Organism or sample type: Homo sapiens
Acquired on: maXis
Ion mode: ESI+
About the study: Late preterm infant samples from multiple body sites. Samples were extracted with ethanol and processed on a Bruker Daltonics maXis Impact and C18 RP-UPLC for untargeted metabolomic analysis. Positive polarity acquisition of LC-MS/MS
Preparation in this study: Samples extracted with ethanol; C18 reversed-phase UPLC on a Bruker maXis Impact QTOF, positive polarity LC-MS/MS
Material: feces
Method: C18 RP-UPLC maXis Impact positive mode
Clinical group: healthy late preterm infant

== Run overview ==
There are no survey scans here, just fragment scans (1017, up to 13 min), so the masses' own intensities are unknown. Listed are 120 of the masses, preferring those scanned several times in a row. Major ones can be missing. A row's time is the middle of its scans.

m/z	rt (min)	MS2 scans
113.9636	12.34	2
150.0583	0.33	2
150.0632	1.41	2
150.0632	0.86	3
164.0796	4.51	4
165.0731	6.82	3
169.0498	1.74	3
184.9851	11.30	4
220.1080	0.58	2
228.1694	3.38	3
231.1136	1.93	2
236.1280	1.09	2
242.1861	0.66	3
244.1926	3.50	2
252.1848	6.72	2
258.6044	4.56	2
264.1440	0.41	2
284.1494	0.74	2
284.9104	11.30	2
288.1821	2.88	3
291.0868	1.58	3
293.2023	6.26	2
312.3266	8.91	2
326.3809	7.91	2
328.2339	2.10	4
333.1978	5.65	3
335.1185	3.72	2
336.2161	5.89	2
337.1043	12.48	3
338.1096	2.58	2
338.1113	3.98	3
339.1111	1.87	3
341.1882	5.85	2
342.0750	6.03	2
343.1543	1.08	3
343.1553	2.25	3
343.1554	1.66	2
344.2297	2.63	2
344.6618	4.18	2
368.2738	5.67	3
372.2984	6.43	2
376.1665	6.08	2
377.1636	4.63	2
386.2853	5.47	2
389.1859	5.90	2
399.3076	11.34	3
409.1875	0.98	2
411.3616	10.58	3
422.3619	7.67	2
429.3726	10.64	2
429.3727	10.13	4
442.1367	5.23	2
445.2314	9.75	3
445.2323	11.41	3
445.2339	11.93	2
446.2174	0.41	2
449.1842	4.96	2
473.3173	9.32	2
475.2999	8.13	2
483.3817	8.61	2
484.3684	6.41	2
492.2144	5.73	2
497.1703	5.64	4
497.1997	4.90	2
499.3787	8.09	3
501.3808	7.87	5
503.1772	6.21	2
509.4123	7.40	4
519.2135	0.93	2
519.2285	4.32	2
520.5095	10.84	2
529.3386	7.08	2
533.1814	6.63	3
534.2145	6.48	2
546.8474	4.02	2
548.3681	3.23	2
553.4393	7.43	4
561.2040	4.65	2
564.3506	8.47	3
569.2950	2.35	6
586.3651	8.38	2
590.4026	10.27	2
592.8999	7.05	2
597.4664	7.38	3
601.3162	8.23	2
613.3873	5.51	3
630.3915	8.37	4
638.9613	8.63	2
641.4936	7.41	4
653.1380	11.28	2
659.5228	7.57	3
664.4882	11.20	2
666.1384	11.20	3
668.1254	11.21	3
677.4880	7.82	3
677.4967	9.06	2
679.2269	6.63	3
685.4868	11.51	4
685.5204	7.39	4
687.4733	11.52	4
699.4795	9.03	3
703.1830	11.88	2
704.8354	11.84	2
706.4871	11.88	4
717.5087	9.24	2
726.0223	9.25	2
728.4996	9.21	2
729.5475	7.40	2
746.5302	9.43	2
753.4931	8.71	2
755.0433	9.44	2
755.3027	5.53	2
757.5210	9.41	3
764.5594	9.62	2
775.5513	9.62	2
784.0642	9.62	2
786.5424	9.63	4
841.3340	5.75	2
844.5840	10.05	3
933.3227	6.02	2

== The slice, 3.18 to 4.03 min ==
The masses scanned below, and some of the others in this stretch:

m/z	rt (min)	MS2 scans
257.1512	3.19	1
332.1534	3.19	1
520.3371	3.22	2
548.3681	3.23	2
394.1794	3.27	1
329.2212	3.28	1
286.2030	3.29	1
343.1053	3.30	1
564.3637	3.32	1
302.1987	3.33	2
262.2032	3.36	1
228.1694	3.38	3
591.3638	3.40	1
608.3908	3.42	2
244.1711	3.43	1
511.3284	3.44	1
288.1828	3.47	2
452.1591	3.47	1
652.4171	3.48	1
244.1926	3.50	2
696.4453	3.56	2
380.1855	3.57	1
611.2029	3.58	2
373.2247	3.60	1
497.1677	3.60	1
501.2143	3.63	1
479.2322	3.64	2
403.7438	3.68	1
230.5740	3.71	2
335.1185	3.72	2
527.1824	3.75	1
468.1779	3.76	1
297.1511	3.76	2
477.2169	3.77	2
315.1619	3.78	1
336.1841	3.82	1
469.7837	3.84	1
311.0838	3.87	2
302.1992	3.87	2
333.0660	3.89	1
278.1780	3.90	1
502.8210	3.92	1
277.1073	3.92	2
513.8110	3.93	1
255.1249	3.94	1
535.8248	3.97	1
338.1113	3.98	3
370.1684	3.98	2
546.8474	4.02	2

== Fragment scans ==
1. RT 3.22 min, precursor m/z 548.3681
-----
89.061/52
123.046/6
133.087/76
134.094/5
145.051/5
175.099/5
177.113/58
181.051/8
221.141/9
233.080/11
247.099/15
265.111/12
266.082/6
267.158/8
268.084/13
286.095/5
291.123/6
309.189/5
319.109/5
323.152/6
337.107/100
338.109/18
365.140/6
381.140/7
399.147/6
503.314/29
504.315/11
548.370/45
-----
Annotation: Ion C24H54NO12+, likely [M+NH4]+ of C24H50O12; structure open. Likely class: Organooxygen compounds. A better scan would help confirm this.
Fragment ions:
- 548.370 precursor
- 291.123 C16H19O5+
- 267.158 C15H23O4+
- 247.099 C14H15O4+
- 233.080 C13H13O4+
- 181.051 C9H9O4+
- 177.113 C8H17O4+
- 145.051 C6H9O4+
- 133.087 C6H13O3+
- 123.046 C7H7O2+
- 89.061 C4H9O2+
Ranked candidates for C24H50O12 [M+NH4]+:
- CCOCCOCCOCCOCCOCCOCCOCCOCCOCCOCCOCCO (in silico): 11%
- other: 89%

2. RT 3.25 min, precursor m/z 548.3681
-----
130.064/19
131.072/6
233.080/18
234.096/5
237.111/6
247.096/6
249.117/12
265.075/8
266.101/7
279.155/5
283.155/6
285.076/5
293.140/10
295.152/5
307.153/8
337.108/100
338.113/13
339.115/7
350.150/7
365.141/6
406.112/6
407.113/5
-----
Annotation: Ion formula probably C24H54NO12+. A better scan would help confirm this. Much of the strong signal is not assigned to this ion.

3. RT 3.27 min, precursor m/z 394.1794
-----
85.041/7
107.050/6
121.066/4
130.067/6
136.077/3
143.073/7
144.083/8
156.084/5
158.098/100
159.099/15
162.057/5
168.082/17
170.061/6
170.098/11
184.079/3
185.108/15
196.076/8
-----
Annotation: Ion C22H24N3O4+, likely [M+H]+ of C22H23N3O4; structure open.
Fragment ions:
- 196.076 C13H10NO+
- 185.108 C12H13N2+
- 170.098 C12H12N+
- 170.061 C11H8NO+
- 168.082 C12H10N+
- 158.098 C11H12N+
- 121.066 C8H9O+
- 107.050 C7H7O+
- 85.041 C3H5N2O+
Ranked candidates for C22H23N3O4 [M+H]+:
- CC1NC(C(=O)NC(Cc2ccc(O)cc2)C(=O)O)Cc2c1[nH]c1ccccc21 (in silico): 15%
- other: 85%

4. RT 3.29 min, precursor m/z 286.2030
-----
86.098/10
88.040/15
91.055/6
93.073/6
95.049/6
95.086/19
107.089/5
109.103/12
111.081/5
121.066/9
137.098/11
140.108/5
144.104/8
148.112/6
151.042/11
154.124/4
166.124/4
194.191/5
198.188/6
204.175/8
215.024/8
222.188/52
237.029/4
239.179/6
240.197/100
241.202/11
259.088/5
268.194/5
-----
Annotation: Ion formula C15H28NO4+; adduct and structure open. Likely class: Carboxylic acids and derivatives.
Fragment ions:
- 268.194 C15H26NO3+ (loss of H2O)
- 240.197 C14H26NO2+ (loss of CH2O2)
- 222.188 C14H24NO+ (loss of CH2O2 + H2O)
- 204.175 C14H22N+
- 194.191 C13H24N+ (loss of C2H4O4)
- 166.124 C10H16NO+
- 154.124 C9H16NO+
- 148.112 C10H14N+
- 144.104 C7H14NO2+
- 140.108 C8H14NO+
- 121.066 C8H9O+
- 111.081 C7H11O+
- 109.103 C8H13+
- 95.086 C7H11+
- 95.049 C6H7O+
- 91.055 C7H7+
- 88.040 C3H6NO2+
- 86.098 C5H12N+

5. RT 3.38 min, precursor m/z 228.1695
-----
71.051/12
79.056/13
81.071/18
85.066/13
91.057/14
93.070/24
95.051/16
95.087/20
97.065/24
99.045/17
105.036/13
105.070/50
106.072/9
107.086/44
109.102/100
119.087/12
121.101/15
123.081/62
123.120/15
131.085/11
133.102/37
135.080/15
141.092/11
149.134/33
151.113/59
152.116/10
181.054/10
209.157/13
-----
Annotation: Ion C13H23O3+, likely [M+H]+ of C13H22O3; structure open. The selected precursor is its M+1 isotope peak.

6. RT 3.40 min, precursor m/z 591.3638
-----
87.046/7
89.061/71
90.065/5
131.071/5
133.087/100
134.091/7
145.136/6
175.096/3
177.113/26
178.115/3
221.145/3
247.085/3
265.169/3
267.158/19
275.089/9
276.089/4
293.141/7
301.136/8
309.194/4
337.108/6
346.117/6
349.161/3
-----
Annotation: Level 3: C26H54O14 | [M+H]+ | HO-PEG13-OH or isomer | OCCOCCOCCOCCOCCOCCOCCOCCOCCOCCOCCOCCOCCO.
Fragment ions:
- 177.113 C8H17O4+
- 175.096 C8H15O4+
- 133.087 C6H13O3+
- 131.071 C6H11O3+
- 89.061 C4H9O2+
- 87.046 C4H7O2+

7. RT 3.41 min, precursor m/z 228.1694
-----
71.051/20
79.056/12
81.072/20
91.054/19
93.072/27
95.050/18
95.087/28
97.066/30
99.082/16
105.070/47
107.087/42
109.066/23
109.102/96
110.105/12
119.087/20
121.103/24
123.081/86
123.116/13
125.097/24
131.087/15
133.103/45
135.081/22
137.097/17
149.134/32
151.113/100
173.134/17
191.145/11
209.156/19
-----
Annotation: Ion C13H23O3+, likely [M+H]+ of C13H22O3; structure open. The selected precursor is its M+1 isotope peak.

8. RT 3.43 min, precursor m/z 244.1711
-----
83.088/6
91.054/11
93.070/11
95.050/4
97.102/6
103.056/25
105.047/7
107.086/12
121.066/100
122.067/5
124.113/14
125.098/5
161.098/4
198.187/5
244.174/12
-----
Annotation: Ion formula C16H22NO+; adduct and structure open. Likely class: Phenols.
Fragment ions:
- 161.098 C11H13O+ (loss of C5H9N)
- 125.098 C8H13O+
- 124.113 C8H14N+
- 121.066 C8H9O+
- 107.086 C8H11+
- 103.056 C8H7+
- 97.102 C7H13+
- 95.050 C6H7O+
- 93.070 C7H9+
- 91.054 C7H7+

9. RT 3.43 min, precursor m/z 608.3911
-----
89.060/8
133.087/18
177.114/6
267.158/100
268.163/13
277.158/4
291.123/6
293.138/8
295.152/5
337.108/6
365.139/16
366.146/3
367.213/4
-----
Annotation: Elutes with scan 6, and the two masses fit one molecule, C26H54O14, as [M+H]+ there and [M+NH4]+ here. Tentatively HO-PEG13-OH, OCCOCCOCCOCCOCCOCCOCCOCCOCCOCCOCCOCCOCCO (C26H54O14, [M+NH4]+).
Fragment ions:
- 295.152 C16H23O5+
- 293.138 C16H21O5+
- 291.123 C16H19O5+
- 277.158 C20H21O+
- 267.158 C15H23O4+
- 177.114 C8H17O4+
- 133.087 C6H13O3+
- 89.060 C4H9O2+
Ranked candidates for C26H54O14 [M+NH4]+:
- HO-PEG13-OH, OCCOCCOCCOCCOCCOCCOCCOCCOCCOCCOCCOCCOCCO: 68%
- other: 32%

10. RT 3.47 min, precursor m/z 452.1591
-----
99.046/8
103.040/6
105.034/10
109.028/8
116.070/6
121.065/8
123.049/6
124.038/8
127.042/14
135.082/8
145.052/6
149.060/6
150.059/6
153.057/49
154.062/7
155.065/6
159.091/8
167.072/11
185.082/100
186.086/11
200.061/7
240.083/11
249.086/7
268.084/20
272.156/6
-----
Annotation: Ion C21H26NO10+, likely [M+H]+ of C21H25NO10; structure open.
Fragment ions:
- 268.084 C12H14NO6+
- 185.082 C9H13O4+
- 167.072 C9H11O3+
- 149.060 C9H9O2+
- 135.082 C9H11O+
- 121.065 C8H9O+
- 116.070 C5H10NO2+
- 109.028 C6H5O2+
- 105.034 C7H5O+
- 103.040 C4H7O3+
- 99.046 C5H7O2+
Ranked candidates for C21H25NO10 [M+H]+:
- COc1cc(OC2OC(COC(=O)c3cccnc3)C(O)C(O)C2O)cc(OC)c1OC (in silico): 22%
- other: 78%

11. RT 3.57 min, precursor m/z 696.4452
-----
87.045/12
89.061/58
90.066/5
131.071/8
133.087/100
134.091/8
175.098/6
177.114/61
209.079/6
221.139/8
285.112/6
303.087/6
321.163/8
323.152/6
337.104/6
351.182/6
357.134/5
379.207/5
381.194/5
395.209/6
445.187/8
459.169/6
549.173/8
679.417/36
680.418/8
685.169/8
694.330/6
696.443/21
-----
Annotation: Likely HO-PEG15-OH, OCCOCCOCCOCCOCCOCCOCCOCCOCCOCCOCCOCCOCCOCCOCCO or a close isomer (C30H62O16, [M+NH4]+).
Fragment ions:
- 696.443 precursor
- 679.417 C30H63O16+ (loss of NH3)
- 379.207 C28H27O+
- 357.134 C20H21O6+
- 351.182 C19H27O6+
- 321.163 C25H21+
- 303.087 C16H15O6+
- 285.112 C17H17O4+
- 221.139 C10H21O5+
- 177.114 C8H17O4+
- 175.098 C8H15O4+
- 133.087 C6H13O3+
- 131.071 C6H11O3+
- 89.061 C4H9O2+
- 87.045 C4H7O2+
Ranked candidates for C30H62O16 [M+NH4]+:
- HO-PEG15-OH, OCCOCCOCCOCCOCCOCCOCCOCCOCCOCCOCCOCCOCCOCCOCCO: 41%
- other: 59%

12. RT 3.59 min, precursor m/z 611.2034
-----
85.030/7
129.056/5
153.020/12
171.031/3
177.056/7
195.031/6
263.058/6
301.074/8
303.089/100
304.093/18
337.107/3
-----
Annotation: [M+H]+ of C28H34O15; a weak lead is Hesperidin, COc1ccc(C2CC(=O)c3c(O)cc(OC4OC(COC5OC(C)C(O)C(O)C5O)C(O)C(O)C4O)cc3O2)cc1O or something close to it. Likely class: Flavonoids.
Fragment ions:
- 303.089 C16H15O6+
- 263.058 C13H11O6+
- 195.031 C9H7O5+
- 177.056 C10H9O3+
- 153.020 C7H5O4+
- 129.056 C6H9O3+
- 85.030 C4H5O2+

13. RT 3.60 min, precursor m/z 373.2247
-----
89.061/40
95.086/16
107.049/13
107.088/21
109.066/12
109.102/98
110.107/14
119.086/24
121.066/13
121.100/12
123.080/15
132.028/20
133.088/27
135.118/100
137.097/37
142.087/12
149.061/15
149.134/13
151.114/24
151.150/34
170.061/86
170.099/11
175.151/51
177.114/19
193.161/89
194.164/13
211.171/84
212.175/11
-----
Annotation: Ion C19H33O7+, likely [M+H]+ of C19H32O7; structure open. Likely class: Fatty Acyls.
Fragment ions:
- 211.171 C13H23O2+
- 151.150 C11H19+
- 151.114 C10H15O+
- 149.134 C11H17+
- 149.061 C9H9O2+
- 137.097 C9H13O+
- 135.118 C10H15+
- 123.080 C8H11O+
- 121.100 C9H13+
- 121.066 C8H9O+
- 119.086 C9H11+
- 109.102 C8H13+
- 109.066 C7H9O+
- 107.049 C7H7O+
- 95.086 C7H11+
- 89.061 C4H9O2+

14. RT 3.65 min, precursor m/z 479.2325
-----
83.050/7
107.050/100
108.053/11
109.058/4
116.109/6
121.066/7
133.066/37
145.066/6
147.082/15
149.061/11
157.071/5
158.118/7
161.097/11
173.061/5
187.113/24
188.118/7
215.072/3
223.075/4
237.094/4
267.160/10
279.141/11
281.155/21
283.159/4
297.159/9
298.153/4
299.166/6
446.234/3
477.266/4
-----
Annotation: Ion C25H35O9+, likely [M+H]+ of C25H34O9; structure open.
Fragment ions:
- 299.166 C19H23O3+
- 281.155 C19H21O2+
- 279.141 C12H23O7+
- 267.160 C15H23O4+
- 237.094 C16H13O2+
- 187.113 C13H15O+
- 173.061 C11H9O2+
- 161.097 C11H13O+
- 149.061 C9H9O2+
- 147.082 C10H11O+
- 145.066 C10H9O+
- 133.066 C9H9O+
- 121.066 C8H9O+
- 107.050 C7H7O+
- 83.050 C5H7O+
Ranked candidates for C25H34O9 [M+H]+:
- OCC1OC(OC(CCc2ccc(O)cc2)CC(O)CCc2ccc(O)cc2)C(O)C(O)C1O: 23%
- other: 77%

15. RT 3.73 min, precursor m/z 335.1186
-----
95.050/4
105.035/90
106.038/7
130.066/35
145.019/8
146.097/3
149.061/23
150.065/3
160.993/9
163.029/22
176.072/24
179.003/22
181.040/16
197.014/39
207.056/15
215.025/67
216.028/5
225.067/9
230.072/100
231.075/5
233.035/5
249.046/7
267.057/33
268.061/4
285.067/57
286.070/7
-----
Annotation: Ranked ion formulas (unconfirmed): C15H19N4O3S+ 0.40. Mass differences fit C5H8 to 267.057.

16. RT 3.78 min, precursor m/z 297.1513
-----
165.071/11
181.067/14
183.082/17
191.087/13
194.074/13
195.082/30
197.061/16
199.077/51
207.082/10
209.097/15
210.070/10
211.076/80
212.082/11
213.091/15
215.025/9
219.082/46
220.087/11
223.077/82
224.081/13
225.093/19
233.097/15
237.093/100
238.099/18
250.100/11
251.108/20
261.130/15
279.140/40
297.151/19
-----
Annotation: Likely metal adduct ion.

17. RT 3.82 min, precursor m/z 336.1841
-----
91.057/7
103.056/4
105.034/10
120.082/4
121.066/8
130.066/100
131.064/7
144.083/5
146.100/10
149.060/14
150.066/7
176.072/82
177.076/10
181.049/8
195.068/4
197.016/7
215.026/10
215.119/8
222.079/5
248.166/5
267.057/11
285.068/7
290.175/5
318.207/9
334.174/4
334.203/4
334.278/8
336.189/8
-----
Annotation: Ion C18H26NO5+, likely [M+H]+ of C18H25NO5; structure open.
Fragment ions:
- 290.175 C17H24NO3+ (loss of CH2O2)
- 248.166 C15H22NO2+ (loss of C3H4O3)
- 181.049 C9H9O4+
- 176.072 C10H10NO2+
- 149.060 C9H9O2+
- 130.066 C9H8N+
- 121.066 C8H9O+
- 120.082 C8H10N+
- 105.034 C7H5O+
- 103.056 C8H7+
Ranked candidates for C18H25NO5 [M+H]+:
- CCCCCC(=O)CC(NC(Cc1ccccc1)C(=O)O)C(=O)O (in silico): 13%
- other: 87%

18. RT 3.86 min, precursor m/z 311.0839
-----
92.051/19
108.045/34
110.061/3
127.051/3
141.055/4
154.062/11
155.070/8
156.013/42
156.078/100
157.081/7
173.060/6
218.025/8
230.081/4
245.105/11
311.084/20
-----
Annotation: [M+H]+ of C12H14N4O4S, probably Sulfadimethoxine, COc1cc(NS(=O)(=O)c2ccc(N)cc2)nc(OC)n1.
Fragment ions:
- 311.084 precursor
- 245.105 C12H13N4O2+ (loss of H2O2S)
- 218.025 C6H8N3O4S+ (piece *S(=O)(=O)Nc1cc(OC)nc(OC)n1)
- 156.013 C6H6NO2S+ (piece *S(=O)(=O)c1ccc(N)cc1)
- 155.070 C8H11O3+
- 108.045 C6H6NO+
- 92.051 C6H6N+ (piece *c1ccc(N)cc1)
Ranked candidates for C12H14N4O4S [M+H]+:
- Sulfadimethoxine, COc1cc(NS(=O)(=O)c2ccc(N)cc2)nc(OC)n1: 79%
- sulphamoprine, COc1cc(OC)nc(NS(=O)(=O)c2ccc(N)cc2)n1: 9%
- Sulfadoxine, COc1ncnc(NS(=O)(=O)c2ccc(N)cc2)c1OC: 5%
- other: 7%

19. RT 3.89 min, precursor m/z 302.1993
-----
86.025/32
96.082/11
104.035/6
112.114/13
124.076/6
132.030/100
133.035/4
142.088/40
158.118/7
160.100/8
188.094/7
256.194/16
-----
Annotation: Ion formula probably C15H28NO5+.
Fragment ions:
- 158.118 C8H16NO2+
- 142.088 C7H12NO2+
- 132.030 C4H6NO4+
- 124.076 C7H10NO+
- 112.114 C7H14N+
- 104.035 C3H6NO3+
- 96.082 C6H10N+
- 86.025 C3H4NO2+

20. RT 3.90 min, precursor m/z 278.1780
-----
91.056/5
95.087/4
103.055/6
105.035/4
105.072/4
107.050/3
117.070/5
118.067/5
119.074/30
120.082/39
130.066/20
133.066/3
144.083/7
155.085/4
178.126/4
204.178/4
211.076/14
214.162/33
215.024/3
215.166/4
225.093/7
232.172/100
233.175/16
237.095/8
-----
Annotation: Ion C16H24NO3+, likely [M+H]+ of C16H23NO3; structure open. Likely class: Carboxylic acids and derivatives.
Fragment ions:
- 232.172 C15H22NO+ (loss of CH2O2)
- 130.066 C9H8N+
- 120.082 C8H10N+
- 118.067 C8H8N+
- 117.070 C9H9+
- 105.035 C7H5O+
- 103.055 C8H7+
- 91.056 C7H7+
Ranked candidates for C16H23NO3 [M+H]+:
- CCCCCC(=O)CNC(Cc1ccccc1)C(=O)O (in silico): 18%
- other: 82%

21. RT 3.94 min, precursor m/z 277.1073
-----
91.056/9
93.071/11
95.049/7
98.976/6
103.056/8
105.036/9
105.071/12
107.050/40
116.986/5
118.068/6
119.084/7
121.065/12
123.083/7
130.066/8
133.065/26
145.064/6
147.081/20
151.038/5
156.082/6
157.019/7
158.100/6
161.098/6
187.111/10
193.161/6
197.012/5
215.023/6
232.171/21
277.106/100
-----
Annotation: Mass differences fit C5H8O4 to 145.064. Fragments with one fitting formula: 93.071 C7H9+.

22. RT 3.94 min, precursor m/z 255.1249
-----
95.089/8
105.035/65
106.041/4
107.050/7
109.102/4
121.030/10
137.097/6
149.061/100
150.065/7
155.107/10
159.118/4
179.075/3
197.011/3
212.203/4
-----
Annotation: [M+H]+ of C13H18O5, probably 2-[2-(2-hydroxyethoxy)ethoxy]ethyl benzoate, O=C(OCCOCCOCCO)c1ccccc1. Likely class: Benzene and substituted derivatives.
Fragment ions:
- 155.107 C9H15O2+
- 149.061 C9H9O2+ (piece *CCOC(=O)c1ccccc1)
- 137.097 C9H13O+
- 121.030 C7H5O2+ (piece *OC(=O)c1ccccc1)
- 109.102 C8H13+
- 107.050 C7H7O+ (piece *C(=O)c1ccccc1)
- 105.035 C7H5O+ benzoyl
Ranked candidates for C13H18O5 [M+H]+:
- 2-[2-(2-hydroxyethoxy)ethoxy]ethyl benzoate, O=C(OCCOCCOCCO)c1ccccc1: 77%
- other: 23%

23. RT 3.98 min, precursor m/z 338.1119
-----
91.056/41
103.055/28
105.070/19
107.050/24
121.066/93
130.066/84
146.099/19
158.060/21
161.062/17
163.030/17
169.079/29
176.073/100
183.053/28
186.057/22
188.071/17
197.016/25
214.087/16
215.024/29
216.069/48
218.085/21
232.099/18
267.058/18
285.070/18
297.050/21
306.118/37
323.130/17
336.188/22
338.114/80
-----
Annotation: Fragments with one fitting formula: 105.070 C8H9+.

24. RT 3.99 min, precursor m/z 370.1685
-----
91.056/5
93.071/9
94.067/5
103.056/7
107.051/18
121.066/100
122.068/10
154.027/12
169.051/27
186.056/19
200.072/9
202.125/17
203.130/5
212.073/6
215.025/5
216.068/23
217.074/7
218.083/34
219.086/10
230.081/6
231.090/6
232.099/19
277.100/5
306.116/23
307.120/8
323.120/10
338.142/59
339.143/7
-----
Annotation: Mass differences fit CH4O to 338.142. Fragments with one fitting formula: 93.071 C7H9+.

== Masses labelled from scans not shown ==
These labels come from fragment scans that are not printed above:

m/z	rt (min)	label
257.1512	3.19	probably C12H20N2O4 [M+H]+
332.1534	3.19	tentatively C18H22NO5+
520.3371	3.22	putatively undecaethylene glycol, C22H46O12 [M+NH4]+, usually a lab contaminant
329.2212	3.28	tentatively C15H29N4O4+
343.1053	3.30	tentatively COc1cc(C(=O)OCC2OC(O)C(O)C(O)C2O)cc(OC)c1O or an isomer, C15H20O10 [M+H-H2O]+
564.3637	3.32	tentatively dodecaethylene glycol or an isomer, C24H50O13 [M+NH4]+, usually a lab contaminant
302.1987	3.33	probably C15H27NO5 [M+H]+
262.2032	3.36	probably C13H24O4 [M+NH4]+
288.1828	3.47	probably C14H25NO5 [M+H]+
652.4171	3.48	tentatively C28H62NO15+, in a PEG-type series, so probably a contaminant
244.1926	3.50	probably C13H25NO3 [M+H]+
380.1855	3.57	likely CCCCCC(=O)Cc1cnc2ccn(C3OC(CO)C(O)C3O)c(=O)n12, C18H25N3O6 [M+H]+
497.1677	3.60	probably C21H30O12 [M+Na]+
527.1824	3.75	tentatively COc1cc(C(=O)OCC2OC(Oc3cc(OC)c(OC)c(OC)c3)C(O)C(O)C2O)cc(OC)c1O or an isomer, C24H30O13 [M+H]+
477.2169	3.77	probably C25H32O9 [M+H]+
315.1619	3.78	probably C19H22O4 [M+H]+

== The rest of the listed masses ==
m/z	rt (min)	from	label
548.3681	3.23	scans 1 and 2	probably C24H50O12 [M+NH4]+
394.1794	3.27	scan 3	probably C22H23N3O4 [M+H]+
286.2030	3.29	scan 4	C15H28NO4+
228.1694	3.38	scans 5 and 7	perhaps an isotope peak of C13H23O3+
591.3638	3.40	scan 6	tentatively HO-PEG13-OH or an isomer, C26H54O14 [M+H]+, usually a lab contaminant
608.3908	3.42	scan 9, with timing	probably [M+NH4]+ of the molecule that gives 591.3638 (tentatively HO-PEG13-OH or an isomer), usually a lab contaminant
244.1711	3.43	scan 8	C16H22NO+
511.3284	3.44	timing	probably [2M+Na]+ of the molecule that gives 262.2032 (C13H24O4)
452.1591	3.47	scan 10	probably C21H25NO10 [M+H]+
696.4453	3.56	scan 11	likely HO-PEG15-OH or an isomer, C30H62O16 [M+NH4]+, usually a lab contaminant
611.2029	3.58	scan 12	tentatively Hesperidin or an isomer, C28H34O15 [M+H]+
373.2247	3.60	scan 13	probably C19H32O7 [M+H]+
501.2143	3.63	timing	probably [M+Na]+ of the molecule that gives 479.2322 (C25H34O9)
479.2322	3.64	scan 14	probably C25H34O9 [M+H]+
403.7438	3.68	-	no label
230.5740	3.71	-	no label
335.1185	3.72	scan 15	no label
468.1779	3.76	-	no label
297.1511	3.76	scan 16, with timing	probably [M+H-H2O]+ of the molecule that gives 315.1619 (C19H22O4)
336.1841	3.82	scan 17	probably C18H25NO5 [M+H]+
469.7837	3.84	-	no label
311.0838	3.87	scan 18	likely Sulfadimethoxine, C12H14N4O4S [M+H]+, often an added standard
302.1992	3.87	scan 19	tentatively C15H28NO5+
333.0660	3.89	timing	probably [M+Na]+ of the molecule that gives 311.0838 (likely Sulfadimethoxine), often an added standard
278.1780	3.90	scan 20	probably C16H23NO3 [M+H]+
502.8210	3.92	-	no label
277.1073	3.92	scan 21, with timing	probably [M+Na]+ of the molecule that gives 255.1249 (likely 2-[2-(2-hydroxyethoxy)ethoxy]ethyl benzoate), usually a lab contaminant
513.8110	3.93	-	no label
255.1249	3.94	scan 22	likely 2-[2-(2-hydroxyethoxy)ethoxy]ethyl benzoate, C13H18O5 [M+H]+, usually a lab contaminant
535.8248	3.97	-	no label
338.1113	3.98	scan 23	no label
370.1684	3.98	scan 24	no label
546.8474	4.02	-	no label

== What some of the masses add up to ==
- At 3.36 min, 2 masses probably come from one molecule, C13H24O4: 262.2032 [M+NH4]+ and 511.3284 [2M+Na]+.
- At 3.40 min, 2 masses probably come from one molecule, tentatively HO-PEG13-OH or an isomer (C26H54O14), usually a lab contaminant: 591.3638 [M+H]+ and 608.3908 [M+NH4]+.
- At 3.64 min, 2 masses probably come from one molecule, C25H34O9: 479.2322 [M+H]+ and 501.2143 [M+Na]+.
- At 3.78 min, 2 masses probably come from one molecule, C19H22O4: 315.1619 [M+H]+ and 297.1511 [M+H-H2O]+.
- At 3.87 min, 2 masses probably come from one molecule, likely Sulfadimethoxine (C12H14N4O4S), often an added standard: 311.0838 [M+H]+ and 333.0660 [M+Na]+.
- At 3.94 min, 2 masses probably come from one molecule, likely 2-[2-(2-hydroxyethoxy)ethoxy]ethyl benzoate (C13H18O5), usually a lab contaminant: 255.1249 [M+H]+ and 277.1073 [M+Na]+.